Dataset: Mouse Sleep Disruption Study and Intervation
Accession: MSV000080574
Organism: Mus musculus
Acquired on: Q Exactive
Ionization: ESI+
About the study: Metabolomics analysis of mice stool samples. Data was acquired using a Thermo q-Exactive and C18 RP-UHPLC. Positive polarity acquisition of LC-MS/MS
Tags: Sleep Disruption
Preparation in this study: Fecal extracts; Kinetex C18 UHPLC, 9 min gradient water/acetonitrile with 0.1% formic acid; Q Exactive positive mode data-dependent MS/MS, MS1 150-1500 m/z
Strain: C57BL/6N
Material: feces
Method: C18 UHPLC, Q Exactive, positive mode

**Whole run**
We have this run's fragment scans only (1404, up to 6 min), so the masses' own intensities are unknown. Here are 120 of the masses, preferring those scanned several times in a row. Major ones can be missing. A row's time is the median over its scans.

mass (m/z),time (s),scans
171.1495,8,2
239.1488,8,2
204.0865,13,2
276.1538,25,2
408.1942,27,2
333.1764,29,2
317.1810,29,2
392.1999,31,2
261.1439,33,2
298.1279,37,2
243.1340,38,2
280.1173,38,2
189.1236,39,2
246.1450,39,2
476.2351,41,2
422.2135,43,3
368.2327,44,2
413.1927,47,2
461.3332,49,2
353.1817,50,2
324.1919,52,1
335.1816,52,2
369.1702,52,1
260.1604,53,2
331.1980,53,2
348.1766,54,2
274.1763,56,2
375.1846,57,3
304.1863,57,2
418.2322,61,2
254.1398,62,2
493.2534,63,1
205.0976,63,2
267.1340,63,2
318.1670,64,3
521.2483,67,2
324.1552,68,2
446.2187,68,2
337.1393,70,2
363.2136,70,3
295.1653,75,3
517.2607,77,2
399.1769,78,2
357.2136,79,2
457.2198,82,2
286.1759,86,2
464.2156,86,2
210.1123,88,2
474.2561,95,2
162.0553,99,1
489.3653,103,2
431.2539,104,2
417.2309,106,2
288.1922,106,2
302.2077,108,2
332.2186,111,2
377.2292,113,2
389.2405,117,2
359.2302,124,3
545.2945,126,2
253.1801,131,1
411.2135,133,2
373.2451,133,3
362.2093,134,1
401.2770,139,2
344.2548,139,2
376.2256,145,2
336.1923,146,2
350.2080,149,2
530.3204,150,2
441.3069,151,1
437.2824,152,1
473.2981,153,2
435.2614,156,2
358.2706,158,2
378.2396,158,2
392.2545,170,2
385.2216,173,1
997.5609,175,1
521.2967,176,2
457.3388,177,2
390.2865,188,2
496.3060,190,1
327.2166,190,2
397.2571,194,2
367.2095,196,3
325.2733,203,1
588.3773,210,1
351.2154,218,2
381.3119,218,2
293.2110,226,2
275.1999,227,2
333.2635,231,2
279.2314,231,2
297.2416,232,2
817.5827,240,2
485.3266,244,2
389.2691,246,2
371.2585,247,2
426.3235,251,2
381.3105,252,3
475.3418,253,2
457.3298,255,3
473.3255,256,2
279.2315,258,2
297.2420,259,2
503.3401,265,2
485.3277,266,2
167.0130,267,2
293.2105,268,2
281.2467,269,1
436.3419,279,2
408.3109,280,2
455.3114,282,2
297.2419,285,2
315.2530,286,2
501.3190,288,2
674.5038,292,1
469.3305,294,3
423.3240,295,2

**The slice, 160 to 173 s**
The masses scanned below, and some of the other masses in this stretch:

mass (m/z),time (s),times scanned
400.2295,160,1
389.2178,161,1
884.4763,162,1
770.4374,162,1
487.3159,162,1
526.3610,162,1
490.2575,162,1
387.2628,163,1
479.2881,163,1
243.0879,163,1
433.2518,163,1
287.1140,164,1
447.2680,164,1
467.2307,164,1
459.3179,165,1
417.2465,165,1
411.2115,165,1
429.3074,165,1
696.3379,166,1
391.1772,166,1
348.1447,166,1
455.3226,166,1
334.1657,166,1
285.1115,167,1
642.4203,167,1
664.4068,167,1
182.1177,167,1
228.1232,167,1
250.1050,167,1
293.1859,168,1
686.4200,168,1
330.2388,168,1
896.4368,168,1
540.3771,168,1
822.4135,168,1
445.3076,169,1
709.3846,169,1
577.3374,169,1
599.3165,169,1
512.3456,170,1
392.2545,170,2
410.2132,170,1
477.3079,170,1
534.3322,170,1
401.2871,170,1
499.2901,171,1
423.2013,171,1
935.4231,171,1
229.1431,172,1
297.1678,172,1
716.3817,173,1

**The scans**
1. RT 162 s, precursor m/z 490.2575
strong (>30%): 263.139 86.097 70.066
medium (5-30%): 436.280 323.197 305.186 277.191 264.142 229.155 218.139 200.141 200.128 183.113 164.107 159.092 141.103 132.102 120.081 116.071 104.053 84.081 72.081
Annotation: Best ion formula, uncertain: C25H36N3O7+. Another ion of the same compound would help confirm this. (p = 0.70).
Assigned peaks: 323.197 C17H27N2O4+; 305.186 C17H25N2O3+; 277.191 C16H25N2O2+; 263.139 C14H19N2O3+; 229.155 C11H21N2O3+; 218.139 C10H20NO4+; 200.128 C10H18NO3+; 183.113 C9H15N2O2+; 164.107 C10H14NO+; 159.092 C10H11N2+; 141.103 C7H13N2O+; 132.102 C6H14NO2+; 116.071 C5H10NO2+; 86.097 C5H12N+; 84.081 C5H10N+; 72.081 C4H10N+; 70.066 C4H8N+

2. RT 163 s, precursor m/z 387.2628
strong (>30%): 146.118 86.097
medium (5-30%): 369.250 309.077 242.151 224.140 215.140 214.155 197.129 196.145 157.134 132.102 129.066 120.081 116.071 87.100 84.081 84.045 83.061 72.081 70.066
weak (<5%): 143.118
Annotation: Low-mass fragments fit 129.066 C5H9N2O2+, 116.071 C5H10NO2+, 86.097 C5H12N+, 84.081 C5H10N+, 84.045 C4H6NO+, 83.061 C4H7N2+, 72.081 C4H10N+, 70.066 C4H8N+. Ranked ion formulas (unconfirmed): C23H35N2O3+, score 0.50. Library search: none.

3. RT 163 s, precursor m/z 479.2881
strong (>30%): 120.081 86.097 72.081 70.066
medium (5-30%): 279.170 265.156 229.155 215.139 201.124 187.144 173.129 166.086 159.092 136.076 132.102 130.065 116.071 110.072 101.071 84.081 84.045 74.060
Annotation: Likely formula C24H38N4O6 ([M+H]+, ion C24H39N4O6+). (p = 0.79).
Assigned peaks: 279.170 C15H23N2O3+; 265.156 C14H21N2O3+; 229.155 C11H21N2O3+; 215.139 C10H19N2O3+; 201.124 C9H17N2O3+; 187.144 C9H19N2O2+; 173.129 C8H17N2O2+; 166.086 C9H12NO2+; 159.092 C10H11N2+; 136.076 C8H10NO+; 132.102 C6H14NO2+; 130.065 C9H8N+; 116.071 C5H10NO2+; 110.072 C5H8N3+; 101.071 C4H9N2O+; 86.097 C5H12N+; 84.081 C5H10N+; 84.045 C4H6NO+; 74.060 C3H8NO+; 72.081 C4H10N+; 70.066 C4H8N+

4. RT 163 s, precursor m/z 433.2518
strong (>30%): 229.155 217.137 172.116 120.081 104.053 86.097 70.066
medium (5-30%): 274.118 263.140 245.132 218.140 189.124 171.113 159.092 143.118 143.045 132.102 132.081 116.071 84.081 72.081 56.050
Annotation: Low-mass fragments fit 159.092 C10H11N2+, 132.081 C9H10N+, 116.071 C5H10NO2+, 86.097 C5H12N+, 84.081 C5H10N+, 72.081 C4H10N+, 70.066 C4H8N+, 56.050 C3H6N+. Ranked ion formulas (unconfirmed): C24H37N2O3S+, score 0.36. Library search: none.

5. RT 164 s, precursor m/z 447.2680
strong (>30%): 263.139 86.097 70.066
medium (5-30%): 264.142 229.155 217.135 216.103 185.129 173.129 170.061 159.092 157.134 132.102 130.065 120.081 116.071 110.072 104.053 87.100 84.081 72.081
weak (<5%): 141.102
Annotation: Low-mass fragments fit 159.092 C10H11N2+, 130.065 C9H8N+, 116.071 C5H10NO2+, 86.097 C5H12N+, 84.081 C5H10N+, 72.081 C4H10N+, 70.066 C4H8N+. Ranked ion formulas (unconfirmed): C25H39N2O3S+, score 0.33. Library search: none.

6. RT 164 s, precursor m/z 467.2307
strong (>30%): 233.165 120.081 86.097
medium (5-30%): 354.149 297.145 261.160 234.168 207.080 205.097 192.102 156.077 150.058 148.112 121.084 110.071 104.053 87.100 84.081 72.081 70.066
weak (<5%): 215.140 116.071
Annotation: Likely formula C22H34N4O5S ([M+H]+, ion C22H35N4O5S+). (p = 0.80).
Assigned peaks: 354.149 C16H24N3O4S+; 297.145 C14H21N2O5+; 261.160 C15H21N2O2+; 233.165 C14H21N2O+; 215.140 C10H19N2O3+; 205.097 C11H13N2O2+; 192.102 C11H14NO2+; 156.077 C6H10N3O2+; 150.058 C5H12NO2S+; 148.112 C10H14N+; 116.071 C5H10NO2+; 110.071 C5H8N3+; 104.053 C4H10NS+; 86.097 C5H12N+; 84.081 C5H10N+; 72.081 C4H10N+; 70.066 C4H8N+

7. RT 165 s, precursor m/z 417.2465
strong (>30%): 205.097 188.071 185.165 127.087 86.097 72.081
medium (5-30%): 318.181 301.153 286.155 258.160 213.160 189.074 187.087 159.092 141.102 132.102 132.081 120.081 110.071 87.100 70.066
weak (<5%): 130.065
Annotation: Tentatively CC(C)CC(NC(=O)C(N)C(C)C)C(=O)NC(Cc1c[nH]c2ccccc12)C(=O)O or a related isomer (C22H32N4O4, [M+H]+). (p = 0.52). Likely class: Polypeptides.
Candidates for C22H32N4O4 [M+H]+, with the chance of each: CC(C)CC(NC(=O)C(N)C(C)C)C(=O)NC(Cc1c[nH]c2ccccc12)C(=O)O (14%); CCC(C)C(NC(=O)C(N)C(C)C)C(=O)NC(Cc1c[nH]c2ccccc12)C(=O)O (5%); not listed (81%)
Assigned peaks: 318.181 C17H24N3O3+ loss of C5H9NO; 286.155 C16H20N3O2+; 258.160 C15H20N3O+; 213.160 C11H21N2O2+; 205.097 C11H13N2O2+; 188.071 C11H10NO2+; 187.087 C11H11N2O+; 185.165 C10H21N2O+; 159.092 C10H11N2+; 141.102 C7H13N2O+; 132.102 C6H14NO2+; 132.081 C9H10N+; 130.065 C9H8N+; 127.087 C6H11N2O+; 110.071 C5H8N3+; 86.097 C5H12N+; 72.081 C4H10N+; 70.066 C4H8N+

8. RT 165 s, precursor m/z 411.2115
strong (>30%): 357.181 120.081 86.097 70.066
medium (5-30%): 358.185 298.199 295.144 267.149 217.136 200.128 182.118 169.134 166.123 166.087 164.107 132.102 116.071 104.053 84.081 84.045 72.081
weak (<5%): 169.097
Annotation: Best ion formula, uncertain: C20H31N2O7+. A better scan would help confirm this. (p = 0.62).
Assigned peaks: 357.181 C20H25N2O4+ loss of 3 H2O; 295.144 C18H19N2O2+; 267.149 C17H19N2O+; 200.128 C10H18NO3+; 182.118 C10H16NO2+; 169.134 C9H17N2O+; 169.097 C8H13N2O2+; 166.123 C10H16NO+; 166.087 C9H12NO2+; 164.107 C10H14NO+; 132.102 C6H14NO2+; 116.071 C5H10NO2+; 86.097 C5H12N+; 84.081 C5H10N+; 84.045 C4H6NO+; 72.081 C4H10N+; 70.066 C4H8N+

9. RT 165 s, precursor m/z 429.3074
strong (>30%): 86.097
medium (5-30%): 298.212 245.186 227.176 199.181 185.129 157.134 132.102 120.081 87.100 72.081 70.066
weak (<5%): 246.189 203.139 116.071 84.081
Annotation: Likely formula C21H40N4O5 ([M+H]+, ion C21H41N4O5+). (p = 0.99). Likely class: Polypeptides.
Assigned peaks: 298.212 C15H28N3O3+; 245.186 C12H25N2O3+; 227.176 C12H23N2O2+; 199.181 C11H23N2O+; 185.129 C9H17N2O2+; 157.134 C8H17N2O+; 132.102 C6H14NO2+; 86.097 C5H12N+; 84.081 C5H10N+; 72.081 C4H10N+; 70.066 C4H8N+

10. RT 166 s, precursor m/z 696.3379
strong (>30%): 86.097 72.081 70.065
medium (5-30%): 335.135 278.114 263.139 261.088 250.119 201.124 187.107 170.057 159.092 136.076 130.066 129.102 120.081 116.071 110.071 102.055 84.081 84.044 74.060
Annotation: Best ion formula, uncertain: C34H46N7O9+. (p = 0.67).
Candidates for C34H45N7O9 [M+H]+, with the chance of each: CC(C)C(NC(=O)CNC(=O)C(Cc1ccc(O)cc1)NC(=O)C(N)CC(N)=O)C(=O)N1CCCC1C(=O)NC(Cc1ccccc1)C(=O)O (in silico) (12%); not listed (88%)
Assigned peaks: 278.114 C13H16N3O4+; 263.139 C14H19N2O3+; 250.119 C12H16N3O3+; 201.124 C9H17N2O3+; 187.107 C8H15N2O3+; 170.057 C6H8N3O3+; 159.092 C10H11N2+; 136.076 C8H10NO+; 130.066 C9H8N+; 116.071 C5H10NO2+; 110.071 C5H8N3+; 102.055 C4H8NO2+; 86.097 C5H12N+; 84.081 C5H10N+; 84.044 C4H6NO+; 74.060 C3H8NO+; 72.081 C4H10N+; 70.065 C4H8N+

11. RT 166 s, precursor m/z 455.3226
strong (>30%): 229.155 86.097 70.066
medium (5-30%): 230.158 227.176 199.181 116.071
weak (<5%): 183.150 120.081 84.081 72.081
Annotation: Composition C23H43N4O5+; not identified further. (p = 1.00).
Assigned peaks: 229.155 C11H21N2O3+; 227.176 C12H23N2O2+; 199.181 C11H23N2O+; 116.071 C5H10NO2+; 86.097 C5H12N+; 72.081 C4H10N+; 70.066 C4H8N+

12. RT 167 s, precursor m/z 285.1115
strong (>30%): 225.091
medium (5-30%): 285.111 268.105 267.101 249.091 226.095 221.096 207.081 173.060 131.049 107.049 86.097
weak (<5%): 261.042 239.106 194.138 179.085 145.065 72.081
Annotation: Composition C17H17O4+; not identified further. (p = 1.00).
Assigned peaks: 285.111 precursor; 267.101 C17H15O3+ loss of H2O; 249.091 C17H13O2+ loss of 2 H2O; 239.106 C16H15O2+ loss of CH2O2; 225.091 C15H13O2+ loss of C2H4O2; 221.096 C16H13O+ loss of CH2O2 + H2O; 207.081 C15H11O+ loss of C2H6O3; 173.060 C11H9O2+; 145.065 C10H9O+; 131.049 C9H7O+; 107.049 C7H7O+

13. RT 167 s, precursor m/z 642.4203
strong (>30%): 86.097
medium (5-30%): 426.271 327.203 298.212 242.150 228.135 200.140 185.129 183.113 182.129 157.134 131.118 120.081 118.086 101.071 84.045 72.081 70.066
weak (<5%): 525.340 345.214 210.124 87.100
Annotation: Likely formula C30H55N7O8 ([M+H]+, ion C30H56N7O8+). (p = 0.96). Likely class: Carboxylic acids and derivatives.
Assigned peaks: 426.271 C20H36N5O5+; 345.214 C15H29N4O5+; 298.212 C15H28N3O3+; 242.150 C11H20N3O3+; 228.135 C10H18N3O3+; 200.140 C9H18N3O2+; 185.129 C9H17N2O2+; 183.113 C9H15N2O2+; 182.129 C9H16N3O+; 157.134 C8H17N2O+; 131.118 C6H15N2O+; 118.086 C5H12NO2+; 101.071 C4H9N2O+; 86.097 C5H12N+; 84.045 C4H6NO+; 72.081 C4H10N+; 70.066 C4H8N+

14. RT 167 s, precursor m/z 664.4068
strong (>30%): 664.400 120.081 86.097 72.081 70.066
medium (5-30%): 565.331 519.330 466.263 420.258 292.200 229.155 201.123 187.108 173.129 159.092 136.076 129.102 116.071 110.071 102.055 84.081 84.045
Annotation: Elutes with scan 13, and together they fit one molecule, C30H55N7O8, as [M+H]+ there and [M+Na]+ here. Going by this scan only: Low-mass fragments fit 159.092 C10H11N2+, 116.071 C5H10NO2+, 102.055 C4H8NO2+, 86.097 C5H12N+, 84.081 C5H10N+, 84.045 C4H6NO+, 72.081 C4H10N+, 70.066 C4H8N+. Formula: undetermined. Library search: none.

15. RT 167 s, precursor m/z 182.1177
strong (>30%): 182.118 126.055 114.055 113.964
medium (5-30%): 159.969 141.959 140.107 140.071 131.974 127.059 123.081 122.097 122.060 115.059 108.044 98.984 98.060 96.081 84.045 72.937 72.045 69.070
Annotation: Likely formula C10H15NO2 ([M+H]+, ion C10H16NO2+). (p = 0.89).
Assigned peaks: 182.118 precursor; 140.107 C8H14NO+ loss of C2H2O; 140.071 C7H10NO2+ loss of C3H6; 126.055 C6H8NO2+ loss of C4H8; 123.081 C8H11O+ loss of C2H5NO; 122.097 C8H12N+ loss of C2H4O2; 122.060 C7H8NO+ loss of C3H8O; 114.055 C5H8NO2+ loss of C5H8; 108.044 C6H6NO+ loss of C4H10O; 98.060 C5H8NO+ loss of C5H8O; 96.081 C6H10N+ loss of C4H6O2; 84.045 C4H6NO+ loss of C6H10O; 72.045 C3H6NO+; 69.070 C5H9+

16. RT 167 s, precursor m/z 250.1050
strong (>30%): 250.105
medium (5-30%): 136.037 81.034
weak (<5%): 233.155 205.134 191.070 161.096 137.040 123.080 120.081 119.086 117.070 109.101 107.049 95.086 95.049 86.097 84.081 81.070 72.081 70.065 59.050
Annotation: Likely formula C11H17NO4 ([M+Na]+, ion C11H17NNaO4+). (p = 0.91).
Assigned peaks: 250.105 precursor; 191.070 C11H11O3+; 161.096 C11H13O+; 136.037 C5H7NNaO2+; 123.080 C8H11O+; 119.086 C9H11+; 117.070 C9H9+; 107.049 C7H7O+; 95.086 C7H11+; 86.097 C5H12N+; 84.081 C5H10N+; 81.070 C6H9+; 81.034 C5H5O+; 72.081 C4H10N+; 70.065 C4H8N+; 59.050 C3H7O+

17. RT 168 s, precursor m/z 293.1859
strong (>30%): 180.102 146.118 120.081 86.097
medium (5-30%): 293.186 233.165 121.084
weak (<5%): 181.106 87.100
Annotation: Likely formula C16H24N2O3 ([M+H]+, ion C16H25N2O3+). (p = 0.97).
Candidates for C16H24N2O3 [M+H]+, with the chance of each: COC(=O)C(CC(C)C)NC(=O)C(N)Cc1ccccc1 (46%); COC(=O)C(Cc1ccccc1)NC(=O)C(N)CC(C)C (7%); CCC(C)C(NC(=O)C(N)Cc1ccccc1)C(=O)OC (in silico) (3%); not listed (44%)
Assigned peaks: 293.186 precursor; 233.165 C14H21N2O+ loss of C2H4O2; 180.102 C10H14NO2+; 146.118 C7H16NO2+; 86.097 C5H12N+

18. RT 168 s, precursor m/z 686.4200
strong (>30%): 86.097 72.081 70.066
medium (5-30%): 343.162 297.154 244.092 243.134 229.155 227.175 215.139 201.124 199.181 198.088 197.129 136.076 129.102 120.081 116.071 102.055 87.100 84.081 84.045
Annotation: Low-mass fragments fit 116.071 C5H10NO2+, 102.055 C4H8NO2+, 86.097 C5H12N+, 84.081 C5H10N+, 84.045 C4H6NO+, 72.081 C4H10N+, 70.066 C4H8N+. Formula: undetermined. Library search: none.

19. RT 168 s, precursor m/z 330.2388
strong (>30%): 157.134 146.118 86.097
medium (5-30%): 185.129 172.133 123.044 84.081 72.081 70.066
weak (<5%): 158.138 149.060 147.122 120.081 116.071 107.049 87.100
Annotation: Likely formula C16H31N3O4 ([M+H]+, ion C16H32N3O4+). (p = 0.99). Likely class: Polypeptides.
Assigned peaks: 185.129 C9H17N2O2+; 172.133 C9H18NO2+; 157.134 C8H17N2O+; 146.118 C7H16NO2+; 123.044 C7H7O2+; 86.097 C5H12N+; 84.081 C5H10N+; 72.081 C4H10N+; 70.066 C4H8N+

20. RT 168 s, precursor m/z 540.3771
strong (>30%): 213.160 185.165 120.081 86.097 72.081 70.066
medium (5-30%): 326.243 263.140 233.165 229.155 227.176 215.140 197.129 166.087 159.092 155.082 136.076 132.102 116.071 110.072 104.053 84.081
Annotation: Likely formula C27H49N5O6 ([M+H]+, ion C27H50N5O6+). (p = 0.97).
Candidates for C27H49N5O6 [M+H]+, with the chance of each: CCC(C)C(NC(=O)C(CC(C)C)NC(=O)C(N)C(C)C)C(=O)NC(C(=O)N1CCCC1C(=O)O)C(C)C (9%); CCC(C)C(NC(=O)C(NC(=O)C(N)CC(C)C)C(C)C)C(=O)NC(C(=O)N1CCCC1C(=O)O)C(C)C (in silico) (3%); not listed (88%)
Assigned peaks: 326.243 C17H32N3O3+; 263.140 C14H19N2O3+; 233.165 C14H21N2O+; 229.155 C11H21N2O3+; 227.176 C12H23N2O2+; 215.140 C10H19N2O3+; 213.160 C11H21N2O2+; 197.129 C10H17N2O2+; 185.165 C10H21N2O+; 166.087 C9H12NO2+; 159.092 C10H11N2+; 155.082 C7H11N2O2+; 136.076 C8H10NO+; 132.102 C6H14NO2+; 116.071 C5H10NO2+; 110.072 C5H8N3+; 86.097 C5H12N+; 84.081 C5H10N+; 72.081 C4H10N+; 70.066 C4H8N+

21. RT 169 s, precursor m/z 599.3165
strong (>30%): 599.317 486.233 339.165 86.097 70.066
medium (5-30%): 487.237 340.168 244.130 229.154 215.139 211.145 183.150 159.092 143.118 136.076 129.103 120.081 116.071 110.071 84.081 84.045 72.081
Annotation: Likely formula C28H44N6O7 ([M+Na]+, ion C28H44N6NaO7+). (p = 0.94).
Assigned peaks: 599.317 precursor; 229.154 C11H21N2O3+; 215.139 C10H19N2O3+; 211.145 C11H19N2O2+; 183.150 C10H19N2O+; 159.092 C10H11N2+; 143.118 C7H15N2O+; 136.076 C8H10NO+; 116.071 C5H10NO2+; 110.071 C5H8N3+; 86.097 C5H12N+; 84.081 C5H10N+; 84.045 C4H6NO+; 72.081 C4H10N+; 70.066 C4H8N+

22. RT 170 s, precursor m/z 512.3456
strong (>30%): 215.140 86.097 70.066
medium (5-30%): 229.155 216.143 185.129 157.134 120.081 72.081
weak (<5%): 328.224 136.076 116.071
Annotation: Likely formula C25H45N5O6 ([M+H]+, ion C25H46N5O6+). (p = 0.97).
Assigned peaks: 328.224 C16H30N3O4+; 229.155 C11H21N2O3+; 215.140 C10H19N2O3+; 185.129 C9H17N2O2+; 157.134 C8H17N2O+; 136.076 C8H10NO+; 86.097 C5H12N+; 72.081 C4H10N+; 70.066 C4H8N+

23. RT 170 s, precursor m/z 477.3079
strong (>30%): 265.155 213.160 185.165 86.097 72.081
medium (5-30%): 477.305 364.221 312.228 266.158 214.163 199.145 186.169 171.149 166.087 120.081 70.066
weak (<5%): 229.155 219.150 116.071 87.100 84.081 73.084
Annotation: Likely formula C25H40N4O5 ([M+H]+, ion C25H41N4O5+). (p = 0.98).
Candidates for C25H40N4O5 [M+H]+, with the chance of each: CCC(C)C(N)C(=O)NC(C(=O)NC(C(=O)NC(Cc1ccccc1)C(=O)O)C(C)C)C(C)C (in silico) (19%); CC(C)CC(N)C(=O)NC(C(=O)NC(C(=O)NC(Cc1ccccc1)C(=O)O)C(C)C)C(C)C (in silico) (3%); not listed (78%)
Assigned peaks: 477.305 precursor; 312.228 C16H30N3O3+; 265.155 C14H21N2O3+; 229.155 C11H21N2O3+; 219.150 C13H19N2O+; 213.160 C11H21N2O2+; 199.145 C10H19N2O2+; 185.165 C10H21N2O+; 171.149 C9H19N2O+; 166.087 C9H12NO2+; 116.071 C5H10NO2+; 86.097 C5H12N+; 84.081 C5H10N+; 72.081 C4H10N+; 70.066 C4H8N+

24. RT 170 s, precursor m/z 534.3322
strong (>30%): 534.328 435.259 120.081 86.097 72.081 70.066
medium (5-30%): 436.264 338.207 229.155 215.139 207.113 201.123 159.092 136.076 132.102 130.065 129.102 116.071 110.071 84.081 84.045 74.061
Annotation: Low-mass fragments fit 159.092 C10H11N2+, 130.065 C9H8N+, 116.071 C5H10NO2+, 86.097 C5H12N+, 84.081 C5H10N+, 84.045 C4H6NO+, 74.061 C3H8NO+, 72.081 C4H10N+, 70.066 C4H8N+. Ranked ion formulas (unconfirmed): C32H44N3O4+, score 0.13. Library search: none.

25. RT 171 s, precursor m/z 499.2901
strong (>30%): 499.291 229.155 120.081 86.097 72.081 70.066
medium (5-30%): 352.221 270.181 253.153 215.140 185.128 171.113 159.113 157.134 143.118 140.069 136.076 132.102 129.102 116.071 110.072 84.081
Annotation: Comes out with scan 23, and the two masses fit one molecule, C25H40N4O5, as [M+H]+ there and [M+Na]+ here. That would make the ion C25H40N4NaO5+.
Assigned peaks: 499.291 precursor; 352.221 C16H31N3NaO4+; 270.181 C13H24N3O3+; 253.153 C11H22N2NaO3+; 229.155 C11H21N2O3+; 185.128 C9H17N2O2+; 171.113 C8H15N2O2+; 159.113 C7H15N2O2+; 157.134 C8H17N2O+; 143.118 C7H15N2O+; 140.069 C5H11NNaO2+; 136.076 C8H10NO+; 132.102 C6H14NO2+; 116.071 C5H10NO2+; 110.072 C5H8N3+; 86.097 C5H12N+; 84.081 C5H10N+; 72.081 C4H10N+; 70.066 C4H8N+

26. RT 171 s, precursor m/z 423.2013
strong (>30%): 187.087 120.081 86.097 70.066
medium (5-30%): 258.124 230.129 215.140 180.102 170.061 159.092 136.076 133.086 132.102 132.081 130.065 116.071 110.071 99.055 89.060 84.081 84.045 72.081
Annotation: Low-mass fragments fit 159.092 C10H11N2+, 136.076 C8H10NO+, 132.081 C9H10N+, 130.065 C9H8N+, 116.071 C5H10NO2+, 99.055 C4H7N2O+, 89.060 C4H9O2+, 86.097 C5H12N+, 84.081 C5H10N+, 84.045 C4H6NO+, 72.081 C4H10N+, 70.066 C4H8N+. Formula: undetermined. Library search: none.

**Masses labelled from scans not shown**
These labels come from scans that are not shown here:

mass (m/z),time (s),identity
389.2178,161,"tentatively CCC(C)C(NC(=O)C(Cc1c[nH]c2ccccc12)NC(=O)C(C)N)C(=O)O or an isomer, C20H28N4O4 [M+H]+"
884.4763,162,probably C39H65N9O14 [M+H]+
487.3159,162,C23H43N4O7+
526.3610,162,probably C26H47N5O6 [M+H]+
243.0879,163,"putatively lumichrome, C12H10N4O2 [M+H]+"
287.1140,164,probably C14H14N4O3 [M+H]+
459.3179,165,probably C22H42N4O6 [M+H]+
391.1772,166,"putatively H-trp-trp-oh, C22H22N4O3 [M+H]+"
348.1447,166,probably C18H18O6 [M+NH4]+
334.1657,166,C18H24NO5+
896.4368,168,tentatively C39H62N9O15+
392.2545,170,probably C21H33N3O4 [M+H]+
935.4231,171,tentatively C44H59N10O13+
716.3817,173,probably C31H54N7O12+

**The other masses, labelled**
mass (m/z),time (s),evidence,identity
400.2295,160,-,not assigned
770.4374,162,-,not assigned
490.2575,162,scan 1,tentatively C25H36N3O7+
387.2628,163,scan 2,not assigned
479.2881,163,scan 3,probably C24H38N4O6 [M+H]+
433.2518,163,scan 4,not assigned
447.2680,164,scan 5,not assigned
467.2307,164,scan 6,probably C22H34N4O5S [M+H]+
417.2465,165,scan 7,"tentatively CC(C)CC(NC(=O)C(N)C(C)C)C(=O)NC(Cc1c[nH]c2ccccc12)C(=O)O or an isomer, C22H32N4O4 [M+H]+"
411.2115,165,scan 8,tentatively C20H31N2O7+
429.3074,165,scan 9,probably C21H40N4O5 [M+H]+
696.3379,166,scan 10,tentatively C34H46N7O9+
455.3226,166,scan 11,C23H43N4O5+
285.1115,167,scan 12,C17H17O4+
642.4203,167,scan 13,probably C30H55N7O8 [M+H]+
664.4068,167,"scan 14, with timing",probably [M+Na]+ of the molecule that gives 642.4203 (C30H55N7O8)
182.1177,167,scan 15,probably C10H15NO2 [M+H]+
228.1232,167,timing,probably [M+H]+ of the molecule that gives 250.1050 (C11H17NO4)
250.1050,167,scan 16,probably C11H17NO4 [M+Na]+
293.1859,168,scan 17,probably C16H24N2O3 [M+H]+
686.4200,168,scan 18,not assigned
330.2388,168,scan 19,probably C16H31N3O4 [M+H]+
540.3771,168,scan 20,probably C27H49N5O6 [M+H]+
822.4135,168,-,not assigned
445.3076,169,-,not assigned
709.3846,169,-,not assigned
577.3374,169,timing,probably [M+H]+ of the molecule that gives 599.3165 (C28H44N6O7)
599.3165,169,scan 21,probably C28H44N6O7 [M+Na]+
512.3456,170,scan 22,probably C25H45N5O6 [M+H]+
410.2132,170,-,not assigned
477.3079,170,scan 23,probably C25H40N4O5 [M+H]+
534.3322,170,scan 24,not assigned
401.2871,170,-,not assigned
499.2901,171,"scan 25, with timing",probably [M+Na]+ of the molecule that gives 477.3079 (C25H40N4O5)
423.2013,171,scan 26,not assigned
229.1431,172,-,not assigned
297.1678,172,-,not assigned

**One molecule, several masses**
- At 167 s, 2 masses probably come from one molecule, C30H55N7O8: 642.4203 [M+H]+ and 664.4068 [M+Na]+.
- At 167 s, 2 masses probably come from one molecule, C11H17NO4: 250.1050 [M+Na]+ and 228.1232 [M+H]+.
- At 169 s, 2 masses probably come from one molecule, C28H44N6O7: 599.3165 [M+Na]+ and 577.3374 [M+H]+.
- At 170 s, 2 masses probably come from one molecule, C25H40N4O5: 477.3079 [M+H]+ and 499.2901 [M+Na]+.